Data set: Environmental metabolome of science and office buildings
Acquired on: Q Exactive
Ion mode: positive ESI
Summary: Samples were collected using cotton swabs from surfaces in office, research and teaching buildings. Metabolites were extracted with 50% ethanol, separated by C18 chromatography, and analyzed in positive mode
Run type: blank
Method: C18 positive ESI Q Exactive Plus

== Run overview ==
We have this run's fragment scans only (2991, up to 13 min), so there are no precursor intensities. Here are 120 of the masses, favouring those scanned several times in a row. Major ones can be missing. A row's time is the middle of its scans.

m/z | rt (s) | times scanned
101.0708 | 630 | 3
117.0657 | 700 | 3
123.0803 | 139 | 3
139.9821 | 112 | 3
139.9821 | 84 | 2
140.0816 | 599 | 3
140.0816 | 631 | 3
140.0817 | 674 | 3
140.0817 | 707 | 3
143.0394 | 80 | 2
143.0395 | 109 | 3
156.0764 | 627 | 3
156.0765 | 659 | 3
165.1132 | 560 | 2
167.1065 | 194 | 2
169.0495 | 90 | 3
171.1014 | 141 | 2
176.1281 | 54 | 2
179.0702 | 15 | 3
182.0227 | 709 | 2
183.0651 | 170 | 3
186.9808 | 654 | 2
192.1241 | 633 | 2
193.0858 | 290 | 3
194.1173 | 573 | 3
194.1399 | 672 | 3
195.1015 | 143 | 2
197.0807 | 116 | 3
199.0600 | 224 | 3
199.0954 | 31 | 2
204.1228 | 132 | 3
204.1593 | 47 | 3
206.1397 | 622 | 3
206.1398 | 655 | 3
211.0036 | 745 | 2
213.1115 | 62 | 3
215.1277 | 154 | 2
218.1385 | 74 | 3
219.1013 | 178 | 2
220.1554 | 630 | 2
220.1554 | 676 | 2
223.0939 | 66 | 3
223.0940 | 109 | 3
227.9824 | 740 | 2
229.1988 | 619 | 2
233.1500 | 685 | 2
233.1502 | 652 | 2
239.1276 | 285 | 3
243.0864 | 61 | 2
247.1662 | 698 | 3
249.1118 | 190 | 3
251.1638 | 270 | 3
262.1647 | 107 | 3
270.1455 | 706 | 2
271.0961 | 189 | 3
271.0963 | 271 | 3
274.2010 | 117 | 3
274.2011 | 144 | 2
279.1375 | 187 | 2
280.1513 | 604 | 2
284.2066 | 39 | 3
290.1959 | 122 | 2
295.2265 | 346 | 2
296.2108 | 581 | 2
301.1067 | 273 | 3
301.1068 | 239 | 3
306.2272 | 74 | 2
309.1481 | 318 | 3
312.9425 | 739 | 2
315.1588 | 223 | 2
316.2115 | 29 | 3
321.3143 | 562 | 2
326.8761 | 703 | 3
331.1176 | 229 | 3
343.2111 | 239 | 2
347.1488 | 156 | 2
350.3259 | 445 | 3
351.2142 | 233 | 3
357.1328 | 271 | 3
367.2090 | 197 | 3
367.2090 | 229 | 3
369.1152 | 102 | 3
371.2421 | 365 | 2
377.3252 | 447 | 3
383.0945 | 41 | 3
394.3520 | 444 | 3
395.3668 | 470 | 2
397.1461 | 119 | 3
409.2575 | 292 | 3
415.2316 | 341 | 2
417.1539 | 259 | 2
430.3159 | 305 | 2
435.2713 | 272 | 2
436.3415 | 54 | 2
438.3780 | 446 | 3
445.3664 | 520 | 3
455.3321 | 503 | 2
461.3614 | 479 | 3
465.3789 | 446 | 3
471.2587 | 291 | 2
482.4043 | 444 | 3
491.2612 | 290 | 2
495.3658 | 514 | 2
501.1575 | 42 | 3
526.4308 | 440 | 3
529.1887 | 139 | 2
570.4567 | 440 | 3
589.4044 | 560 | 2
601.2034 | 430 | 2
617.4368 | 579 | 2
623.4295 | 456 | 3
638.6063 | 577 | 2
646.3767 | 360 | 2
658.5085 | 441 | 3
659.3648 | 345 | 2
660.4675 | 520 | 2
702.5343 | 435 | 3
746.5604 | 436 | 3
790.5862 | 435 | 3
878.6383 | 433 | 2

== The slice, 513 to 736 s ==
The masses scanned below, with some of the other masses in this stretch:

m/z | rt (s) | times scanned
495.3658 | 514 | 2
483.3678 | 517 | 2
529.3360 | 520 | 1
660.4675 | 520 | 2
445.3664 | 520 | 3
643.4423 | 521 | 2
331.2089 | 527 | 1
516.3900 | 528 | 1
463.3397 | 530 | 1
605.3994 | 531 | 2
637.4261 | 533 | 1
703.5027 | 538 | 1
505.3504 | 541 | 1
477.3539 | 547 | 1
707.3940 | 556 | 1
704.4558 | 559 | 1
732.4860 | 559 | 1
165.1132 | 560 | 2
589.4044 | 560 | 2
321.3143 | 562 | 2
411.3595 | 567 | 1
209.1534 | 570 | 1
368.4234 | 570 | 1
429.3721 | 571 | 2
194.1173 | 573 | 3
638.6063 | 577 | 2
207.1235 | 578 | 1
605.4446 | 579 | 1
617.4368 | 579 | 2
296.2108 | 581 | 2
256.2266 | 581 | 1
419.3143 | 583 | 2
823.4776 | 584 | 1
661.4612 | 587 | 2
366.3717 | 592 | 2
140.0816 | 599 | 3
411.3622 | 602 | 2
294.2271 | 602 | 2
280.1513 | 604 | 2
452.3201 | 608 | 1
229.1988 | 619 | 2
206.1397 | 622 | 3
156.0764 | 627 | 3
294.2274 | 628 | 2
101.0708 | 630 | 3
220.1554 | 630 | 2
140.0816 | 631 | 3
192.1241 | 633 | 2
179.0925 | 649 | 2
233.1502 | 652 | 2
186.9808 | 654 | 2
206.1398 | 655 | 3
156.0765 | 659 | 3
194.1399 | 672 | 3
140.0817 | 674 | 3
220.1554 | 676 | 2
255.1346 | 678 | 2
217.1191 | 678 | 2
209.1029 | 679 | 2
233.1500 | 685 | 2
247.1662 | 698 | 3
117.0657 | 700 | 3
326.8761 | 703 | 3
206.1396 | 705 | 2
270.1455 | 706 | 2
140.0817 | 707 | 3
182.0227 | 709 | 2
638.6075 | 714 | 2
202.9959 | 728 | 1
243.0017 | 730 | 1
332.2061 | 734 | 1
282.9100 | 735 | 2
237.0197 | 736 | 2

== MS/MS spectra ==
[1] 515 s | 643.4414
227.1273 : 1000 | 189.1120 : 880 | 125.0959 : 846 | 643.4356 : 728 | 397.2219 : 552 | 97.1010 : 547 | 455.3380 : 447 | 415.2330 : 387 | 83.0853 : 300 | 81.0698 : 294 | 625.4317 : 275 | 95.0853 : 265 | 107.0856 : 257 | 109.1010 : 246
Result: Mass differences fit H2O to 625.4317. Tentative formulas, best first: C35H63O10+ 0.79; C36H59N4O6+ 0.17. If right, neutral C35H62O10, [M+H]+. If C35H63O10+: fragment formulas: 625.4317 C35H61O9+, 415.2330 C21H35O8+, 397.2219 C21H33O7+, 227.1273 C12H19O4+, 189.1120 C9H17O4+, 109.1010 C8H13+, 107.0856 C8H11+, 97.1010 C7H13+, 95.0853 C7H11+, 83.0853 C6H11+, 81.0698 C6H9+. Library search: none.

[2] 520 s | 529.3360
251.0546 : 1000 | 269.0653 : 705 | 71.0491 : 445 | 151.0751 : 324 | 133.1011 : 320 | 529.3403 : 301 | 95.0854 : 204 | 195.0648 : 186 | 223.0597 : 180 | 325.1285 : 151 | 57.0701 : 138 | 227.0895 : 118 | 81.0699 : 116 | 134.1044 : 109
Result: Ion formula probably C28H49O9+. Another ion of the same compound would help confirm this.
Peaks:
- m/z 57.0701 C4H9+
- m/z 71.0491 C4H7O+
- m/z 81.0699 C6H9+
- m/z 95.0854 C7H11+
- m/z 133.1011 C10H13+
- m/z 151.0751 C9H11O2+
- m/z 195.0648 C10H11O4+
- m/z 223.0597 C11H11O5+
- m/z 251.0546 C12H11O6+
- m/z 269.0653 C12H13O7+
- m/z 529.3403 precursor

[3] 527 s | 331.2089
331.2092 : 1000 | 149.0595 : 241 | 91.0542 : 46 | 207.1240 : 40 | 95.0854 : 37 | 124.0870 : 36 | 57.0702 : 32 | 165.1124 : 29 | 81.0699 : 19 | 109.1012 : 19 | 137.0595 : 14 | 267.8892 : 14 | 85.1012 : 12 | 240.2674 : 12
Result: Small ions: 124.0870 C6H10N3+, 109.1012 C8H13+, 95.0854 C7H11+, 91.0542 C7H7+, 85.1012 C6H13+, 81.0699 C6H9+, 57.0702 C4H9+. Tentative formulas, best first: C13H27N6O4+ 0.10. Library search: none.

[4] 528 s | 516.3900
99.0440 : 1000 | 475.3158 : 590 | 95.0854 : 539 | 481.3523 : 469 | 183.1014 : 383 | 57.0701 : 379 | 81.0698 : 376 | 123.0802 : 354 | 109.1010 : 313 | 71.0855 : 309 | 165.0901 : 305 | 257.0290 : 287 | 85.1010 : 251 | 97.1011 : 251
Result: Ion formula probably C28H54NO7+. A better scan would help confirm this.
Peaks:
- m/z 57.0701 C4H9+
- m/z 71.0855 C5H11+
- m/z 81.0698 C6H9+
- m/z 85.1010 C6H13+
- m/z 95.0854 C7H11+
- m/z 97.1011 C7H13+
- m/z 99.0440 C5H7O2+
- m/z 109.1010 C8H13+
- m/z 165.0901 C10H13O2+
- m/z 183.1014 C10H15O3+
- m/z 481.3523 C28H49O6+ loss of H2O + NH3

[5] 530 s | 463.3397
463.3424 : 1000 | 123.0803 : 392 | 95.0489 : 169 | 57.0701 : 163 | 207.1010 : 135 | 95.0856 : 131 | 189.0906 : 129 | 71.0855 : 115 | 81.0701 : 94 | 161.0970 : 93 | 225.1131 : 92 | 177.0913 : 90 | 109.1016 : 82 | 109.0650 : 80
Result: Small ions: 109.1016 C8H13+, 109.0650 C7H9O+, 95.0856 C7H11+, 95.0489 C6H7O+, 81.0701 C6H9+, 71.0855 C5H11+, 57.0701 C4H9+. Tentative formulas, best first: C28H47O5+ 0.23. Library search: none.

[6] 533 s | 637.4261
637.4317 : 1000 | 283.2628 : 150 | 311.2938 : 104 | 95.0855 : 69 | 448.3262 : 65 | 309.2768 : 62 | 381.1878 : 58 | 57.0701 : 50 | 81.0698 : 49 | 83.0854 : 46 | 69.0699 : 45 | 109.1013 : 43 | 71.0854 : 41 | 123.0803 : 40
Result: Small ions: 109.1013 C8H13+, 95.0855 C7H11+, 83.0854 C6H11+, 81.0698 C6H9+, 71.0854 C5H11+, 69.0699 C5H9+, 57.0701 C4H9+. Formula: undetermined. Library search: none.

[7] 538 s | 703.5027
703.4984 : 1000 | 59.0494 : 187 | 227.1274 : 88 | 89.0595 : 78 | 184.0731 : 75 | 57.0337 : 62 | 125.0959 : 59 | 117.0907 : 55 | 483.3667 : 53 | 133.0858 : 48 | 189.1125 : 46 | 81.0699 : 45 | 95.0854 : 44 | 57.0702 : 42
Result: Small ions: 133.0858 C6H13O3+, 117.0907 C6H13O2+, 95.0854 C7H11+, 89.0595 C4H9O2+, 81.0699 C6H9+, 59.0494 C3H7O+, 57.0702 C4H9+, 57.0337 C3H5O+. Tentative formulas, best first: C37H72N2O8P+ 0.23. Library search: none.

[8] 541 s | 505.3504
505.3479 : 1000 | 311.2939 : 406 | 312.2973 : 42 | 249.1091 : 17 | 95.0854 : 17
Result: Ion formula probably C28H50NaO6+.
Peaks:
- m/z 95.0854 C7H11+
- m/z 249.1091 C12H18NaO4+
- m/z 311.2939 C20H39O2+ loss of C8H11NaO4
- m/z 505.3479 precursor

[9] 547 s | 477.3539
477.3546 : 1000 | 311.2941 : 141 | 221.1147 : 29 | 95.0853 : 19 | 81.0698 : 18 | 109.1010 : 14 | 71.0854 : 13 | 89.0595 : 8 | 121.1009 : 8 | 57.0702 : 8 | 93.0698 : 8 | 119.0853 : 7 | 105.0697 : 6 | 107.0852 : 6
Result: Likely formula C27H50O5 ([M+Na]+, ion C27H50NaO5+).
Peaks:
- m/z 57.0702 C4H9+
- m/z 71.0854 C5H11+
- m/z 81.0698 C6H9+
- m/z 93.0698 C7H9+
- m/z 95.0853 C7H11+
- m/z 105.0697 C8H9+
- m/z 107.0852 C8H11+
- m/z 109.1010 C8H13+
- m/z 119.0853 C9H11+
- m/z 221.1147 C11H18NaO3+
- m/z 311.2941 C20H39O2+ loss of C7H11NaO3
- m/z 477.3546 precursor

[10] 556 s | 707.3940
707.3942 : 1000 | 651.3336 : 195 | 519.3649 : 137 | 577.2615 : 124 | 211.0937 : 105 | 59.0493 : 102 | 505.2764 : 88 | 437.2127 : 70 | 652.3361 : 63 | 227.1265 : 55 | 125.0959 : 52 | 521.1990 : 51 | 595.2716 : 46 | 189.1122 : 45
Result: Small ions: 59.0493 C3H7O+. Formula: undetermined. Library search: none.

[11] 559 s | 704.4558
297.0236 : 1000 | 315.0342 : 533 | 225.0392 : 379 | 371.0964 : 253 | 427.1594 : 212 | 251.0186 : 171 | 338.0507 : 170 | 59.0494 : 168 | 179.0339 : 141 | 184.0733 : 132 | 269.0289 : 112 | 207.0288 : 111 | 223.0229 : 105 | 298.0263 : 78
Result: Small ions: 59.0494 C3H7O+. Formula: undetermined. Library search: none.

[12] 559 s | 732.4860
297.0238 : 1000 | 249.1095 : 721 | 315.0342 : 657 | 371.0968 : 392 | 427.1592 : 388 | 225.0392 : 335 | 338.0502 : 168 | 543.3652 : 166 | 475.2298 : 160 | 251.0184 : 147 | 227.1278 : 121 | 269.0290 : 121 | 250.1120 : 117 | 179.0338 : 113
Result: Formula: undetermined. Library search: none.

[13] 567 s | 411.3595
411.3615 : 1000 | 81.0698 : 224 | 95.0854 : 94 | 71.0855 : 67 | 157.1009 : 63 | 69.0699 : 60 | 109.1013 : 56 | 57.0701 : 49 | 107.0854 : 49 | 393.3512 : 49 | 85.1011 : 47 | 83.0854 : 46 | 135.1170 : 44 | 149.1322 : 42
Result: Small ions: 157.1009 C12H13+, 149.1322 C11H17+, 135.1170 C10H15+, 109.1013 C8H13+, 107.0854 C8H11+, 95.0854 C7H11+, 85.1011 C6H13+, 83.0854 C6H11+, 81.0698 C6H9+, 71.0855 C5H11+, 69.0699 C5H9+, 57.0701 C4H9+. Tentative formulas, best first: C27H48NaO+ 0.19. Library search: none.

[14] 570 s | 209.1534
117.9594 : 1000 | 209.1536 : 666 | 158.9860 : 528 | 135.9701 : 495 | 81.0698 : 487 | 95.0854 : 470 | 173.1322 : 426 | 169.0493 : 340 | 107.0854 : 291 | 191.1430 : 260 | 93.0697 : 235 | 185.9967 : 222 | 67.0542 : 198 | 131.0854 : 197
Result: The ion is C13H21O2+.
Peaks:
- m/z 67.0542 C5H7+ loss of C8H14O2
- m/z 81.0698 C6H9+ loss of C7H12O2
- m/z 93.0697 C7H9+ loss of C6H12O2
- m/z 95.0854 C7H11+ loss of C6H10O2
- m/z 107.0854 C8H11+ loss of C5H10O2
- m/z 131.0854 C10H11+
- m/z 173.1322 C13H17+ loss of 2 H2O
- m/z 191.1430 C13H19O+ loss of H2O
- m/z 209.1536 precursor

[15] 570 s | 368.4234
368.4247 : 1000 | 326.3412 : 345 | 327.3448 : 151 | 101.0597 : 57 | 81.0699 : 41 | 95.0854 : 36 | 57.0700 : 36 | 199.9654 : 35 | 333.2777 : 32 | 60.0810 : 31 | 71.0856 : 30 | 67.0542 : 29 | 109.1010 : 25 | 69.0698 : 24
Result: Small ions: 109.1010 C8H13+, 101.0597 C5H9O2+, 95.0854 C7H11+, 81.0699 C6H9+, 71.0856 C5H11+, 69.0698 C5H9+, 67.0542 C5H7+, 60.0810 C3H10N+, 57.0700 C4H9+. Formula: undetermined. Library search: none.

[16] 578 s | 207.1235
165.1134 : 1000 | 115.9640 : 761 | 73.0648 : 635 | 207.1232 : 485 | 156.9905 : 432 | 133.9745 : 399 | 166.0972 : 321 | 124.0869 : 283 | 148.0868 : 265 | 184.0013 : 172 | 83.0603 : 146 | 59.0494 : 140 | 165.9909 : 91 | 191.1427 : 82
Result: Ion formula probably C10H15N4O+.
Peaks:
- m/z 59.0494 C3H7O+ loss of C7H8N4
- m/z 73.0648 C4H9O+ loss of C6H6N4
- m/z 83.0603 C4H7N2+ loss of C6H8N2O
- m/z 124.0869 C6H10N3+ loss of C4H5NO
- m/z 148.0868 C8H10N3+ loss of C2H5NO
- m/z 165.1134 C8H13N4+ loss of C2H2O
- m/z 166.0972 C8H12N3O+ loss of C2H3N
- m/z 207.1232 precursor

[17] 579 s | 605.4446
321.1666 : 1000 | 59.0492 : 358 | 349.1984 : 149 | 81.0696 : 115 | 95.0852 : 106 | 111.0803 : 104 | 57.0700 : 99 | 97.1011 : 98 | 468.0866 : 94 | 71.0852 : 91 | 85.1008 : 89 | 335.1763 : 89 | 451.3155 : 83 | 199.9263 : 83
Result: Small ions: 111.0803 C7H11O+, 97.1011 C7H13+, 95.0852 C7H11+, 85.1008 C6H13+, 81.0696 C6H9+, 71.0852 C5H11+, 59.0492 C3H7O+, 57.0700 C4H9+. Formula: undetermined. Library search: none.

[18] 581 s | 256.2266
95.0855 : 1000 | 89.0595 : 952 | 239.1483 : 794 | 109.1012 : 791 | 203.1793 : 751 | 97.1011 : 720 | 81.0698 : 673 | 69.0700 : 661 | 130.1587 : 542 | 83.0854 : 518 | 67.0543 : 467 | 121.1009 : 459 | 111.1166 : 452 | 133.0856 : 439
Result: Ion formula probably C15H30NO2+.
Peaks:
- m/z 67.0543 C5H7+ loss of C10H23NO2
- m/z 69.0700 C5H9+ loss of C10H21NO2
- m/z 81.0698 C6H9+ loss of C9H21NO2
- m/z 83.0854 C6H11+ loss of C9H19NO2
- m/z 95.0855 C7H11+ loss of C8H19NO2
- m/z 97.1011 C7H13+ loss of C8H17NO2
- m/z 109.1012 C8H13+ loss of C7H17NO2
- m/z 111.1166 C8H15+ loss of C7H15NO2
- m/z 203.1793 C15H23+ loss of 2 H2O + NH3

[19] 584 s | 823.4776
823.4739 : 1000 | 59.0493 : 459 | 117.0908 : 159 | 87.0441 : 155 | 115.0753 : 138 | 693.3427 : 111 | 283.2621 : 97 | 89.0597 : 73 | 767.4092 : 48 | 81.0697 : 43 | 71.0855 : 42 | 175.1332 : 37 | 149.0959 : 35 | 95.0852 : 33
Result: Small ions: 149.0959 C10H13O+, 117.0908 C6H13O2+, 115.0753 C6H11O2+, 95.0852 C7H11+, 89.0597 C4H9O2+, 87.0441 C4H7O2+, 81.0697 C6H9+, 71.0855 C5H11+, 59.0493 C3H7O+. Formula: undetermined. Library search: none.

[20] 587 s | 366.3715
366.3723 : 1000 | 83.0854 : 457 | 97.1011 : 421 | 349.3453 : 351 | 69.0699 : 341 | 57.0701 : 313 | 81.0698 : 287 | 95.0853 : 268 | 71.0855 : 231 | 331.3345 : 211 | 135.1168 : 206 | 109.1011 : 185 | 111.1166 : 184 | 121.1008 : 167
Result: Likely formula C24H47NO ([M+H]+, ion C24H48NO+).
Peaks:
- m/z 57.0701 C4H9+
- m/z 69.0699 C5H9+
- m/z 71.0855 C5H11+
- m/z 81.0698 C6H9+
- m/z 83.0854 C6H11+
- m/z 95.0853 C7H11+
- m/z 97.1011 C7H13+
- m/z 109.1011 C8H13+
- m/z 111.1166 C8H15+
- m/z 135.1168 C10H15+
- m/z 331.3345 C24H43+ loss of H2O + NH3
- m/z 349.3453 C24H45O+ loss of NH3
- m/z 366.3723 precursor

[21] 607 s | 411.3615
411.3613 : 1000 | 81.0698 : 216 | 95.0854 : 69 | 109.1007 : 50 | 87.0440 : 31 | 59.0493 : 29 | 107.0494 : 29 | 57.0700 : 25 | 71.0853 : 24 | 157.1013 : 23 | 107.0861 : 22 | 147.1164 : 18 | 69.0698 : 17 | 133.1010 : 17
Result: Likely formula C29H46O ([M+H]+, ion C29H47O+). Class: Steroids and steroid derivatives.
Peaks:
- m/z 57.0700 C4H9+
- m/z 59.0493 C3H7O+
- m/z 69.0698 C5H9+
- m/z 71.0853 C5H11+
- m/z 81.0698 C6H9+
- m/z 95.0854 C7H11+
- m/z 107.0494 C7H7O+
- m/z 107.0861 C8H11+
- m/z 109.1007 C8H13+
- m/z 133.1010 C10H13+
- m/z 147.1164 C11H15+
- m/z 157.1013 C12H13+
- m/z 411.3613 precursor
Candidates, with the chance of each:
- Stigmasta-3,5-dien-7-one, CCC(CCC(C)C1CCC2C3C(=O)C=C4C=CCCC4(C)C3CCC12C)C(C)C as [M+H]+ (32%)
- CCC(CCC(C)C1CCC2C3C(=O)C=C4CC(O)CCC4(C)C3CCC12C)C(C)C as [M+H-H2O]+ (6%)
- Stigmasta-4,6-dien-3-one, CCC(CCC(C)C1CCC2C3C=CC4=CC(=O)CCC4(C)C3CCC12C)C(C)C as [M+H]+ (4%)
- none of these (58%)

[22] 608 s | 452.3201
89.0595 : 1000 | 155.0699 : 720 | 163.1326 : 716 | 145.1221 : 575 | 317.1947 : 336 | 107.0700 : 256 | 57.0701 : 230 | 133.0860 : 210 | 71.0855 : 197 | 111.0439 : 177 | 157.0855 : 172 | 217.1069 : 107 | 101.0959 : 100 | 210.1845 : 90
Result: Likely Bis[2-(2-butoxyethoxy)ethyl] hexandioate, CCCCOCCOCCOC(=O)CCCCC(=O)OCCOCCOCCCC (C22H42O8, [M+NH4]+).
Peaks:
- m/z 57.0701 C4H9+
- m/z 71.0855 C5H11+
- m/z 89.0595 C4H9O2+
- m/z 101.0959 C6H13O+
- m/z 107.0700 C4H11O3+
- m/z 111.0439 C6H7O2+
- m/z 133.0860 C6H13O3+
- m/z 145.1221 C8H17O2+
- m/z 155.0699 C8H11O3+
- m/z 157.0855 C8H13O3+
- m/z 163.1326 C8H19O3+
- m/z 210.1845 C13H24NO+
- m/z 217.1069 C10H17O5+
Candidates for C22H42O8 [M+NH4]+, with the chance of each:
- Bis[2-(2-butoxyethoxy)ethyl] hexandioate, CCCCOCCOCCOC(=O)CCCCC(=O)OCCOCCOCCCC (70%)
- none of these (30%)

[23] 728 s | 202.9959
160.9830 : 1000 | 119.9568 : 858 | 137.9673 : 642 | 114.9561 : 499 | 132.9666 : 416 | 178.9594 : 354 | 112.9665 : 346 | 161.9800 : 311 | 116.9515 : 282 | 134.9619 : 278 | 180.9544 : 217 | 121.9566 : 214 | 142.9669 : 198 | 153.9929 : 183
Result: Likely inorganic or metal-containing ion.

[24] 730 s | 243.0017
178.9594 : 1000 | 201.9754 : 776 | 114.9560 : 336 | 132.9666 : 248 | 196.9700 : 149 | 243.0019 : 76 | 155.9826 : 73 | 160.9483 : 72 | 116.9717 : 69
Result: Likely inorganic or metal-containing ion.

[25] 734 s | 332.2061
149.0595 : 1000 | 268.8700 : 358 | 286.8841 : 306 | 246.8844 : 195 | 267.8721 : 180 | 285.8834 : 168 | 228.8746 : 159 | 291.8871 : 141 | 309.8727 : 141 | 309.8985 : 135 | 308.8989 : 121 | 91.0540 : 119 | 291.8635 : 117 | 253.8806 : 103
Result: Ion formula probably C16H30NO6+. This spectrum alone may not be enough to confirm it. Much of the strong signal is not assigned to this ion.

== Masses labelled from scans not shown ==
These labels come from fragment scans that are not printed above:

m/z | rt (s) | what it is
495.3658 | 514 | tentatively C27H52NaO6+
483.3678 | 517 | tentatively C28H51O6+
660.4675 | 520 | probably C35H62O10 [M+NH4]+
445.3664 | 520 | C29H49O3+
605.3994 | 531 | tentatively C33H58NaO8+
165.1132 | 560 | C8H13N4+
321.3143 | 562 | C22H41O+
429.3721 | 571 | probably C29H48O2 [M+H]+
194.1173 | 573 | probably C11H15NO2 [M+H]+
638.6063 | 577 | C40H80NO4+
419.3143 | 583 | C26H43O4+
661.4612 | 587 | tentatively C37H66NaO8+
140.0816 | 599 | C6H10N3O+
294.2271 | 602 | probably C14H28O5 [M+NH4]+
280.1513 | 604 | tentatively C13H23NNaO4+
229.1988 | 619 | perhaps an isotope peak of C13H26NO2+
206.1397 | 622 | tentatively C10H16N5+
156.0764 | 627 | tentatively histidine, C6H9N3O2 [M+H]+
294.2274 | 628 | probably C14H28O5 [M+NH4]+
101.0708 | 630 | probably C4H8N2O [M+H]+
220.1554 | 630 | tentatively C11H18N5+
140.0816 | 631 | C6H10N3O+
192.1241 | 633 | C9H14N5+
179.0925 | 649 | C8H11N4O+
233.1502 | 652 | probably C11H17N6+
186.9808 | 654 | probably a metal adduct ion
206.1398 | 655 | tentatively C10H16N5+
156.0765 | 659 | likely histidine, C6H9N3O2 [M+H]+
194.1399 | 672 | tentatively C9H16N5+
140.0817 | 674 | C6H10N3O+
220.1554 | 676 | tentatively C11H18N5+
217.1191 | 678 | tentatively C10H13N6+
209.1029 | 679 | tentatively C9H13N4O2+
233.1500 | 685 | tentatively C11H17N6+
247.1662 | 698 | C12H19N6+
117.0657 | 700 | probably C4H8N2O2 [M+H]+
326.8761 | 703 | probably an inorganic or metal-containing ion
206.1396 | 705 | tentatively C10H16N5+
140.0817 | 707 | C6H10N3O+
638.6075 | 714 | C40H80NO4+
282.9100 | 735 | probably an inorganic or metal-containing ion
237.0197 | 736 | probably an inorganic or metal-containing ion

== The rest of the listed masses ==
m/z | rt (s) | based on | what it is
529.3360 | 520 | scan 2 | tentatively C28H49O9+
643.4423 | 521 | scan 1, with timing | probably [M+H]+ of the molecule that gives 660.4675 (C35H62O10)
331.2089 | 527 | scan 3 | unknown
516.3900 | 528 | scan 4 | tentatively C28H54NO7+
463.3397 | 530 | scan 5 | unknown
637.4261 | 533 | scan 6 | unknown
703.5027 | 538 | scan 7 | unknown
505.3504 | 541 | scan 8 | tentatively C28H50NaO6+
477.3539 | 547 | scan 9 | probably C27H50O5 [M+Na]+
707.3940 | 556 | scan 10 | unknown
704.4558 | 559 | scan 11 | unknown
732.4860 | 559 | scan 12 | unknown
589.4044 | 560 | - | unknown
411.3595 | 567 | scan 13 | unknown
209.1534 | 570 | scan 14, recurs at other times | C13H21O2+ (perhaps background, or a peak's tail)
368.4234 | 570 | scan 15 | unknown
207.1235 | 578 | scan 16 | tentatively C10H15N4O+
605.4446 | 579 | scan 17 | unknown
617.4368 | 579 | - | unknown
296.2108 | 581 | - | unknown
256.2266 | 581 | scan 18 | tentatively C15H30NO2+
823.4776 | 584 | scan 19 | unknown
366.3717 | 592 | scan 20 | probably C24H47NO [M+H]+
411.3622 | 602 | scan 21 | probably C29H46O [M+H]+
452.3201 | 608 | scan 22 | likely Bis[2-(2-butoxyethoxy)ethyl] hexandioate, C22H42O8 [M+NH4]+, usually a lab contaminant
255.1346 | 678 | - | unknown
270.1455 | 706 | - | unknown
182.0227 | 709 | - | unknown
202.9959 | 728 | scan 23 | probably an inorganic or metal-containing ion
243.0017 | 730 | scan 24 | probably an inorganic or metal-containing ion
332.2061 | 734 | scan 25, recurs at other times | tentatively C16H30NO6+ (the spectrum may be mixed) (perhaps background, or a peak's tail)

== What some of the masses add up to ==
- At 520 s, 2 masses probably come from one molecule, C35H62O10: 660.4675 [M+NH4]+ and 643.4423 [M+H]+.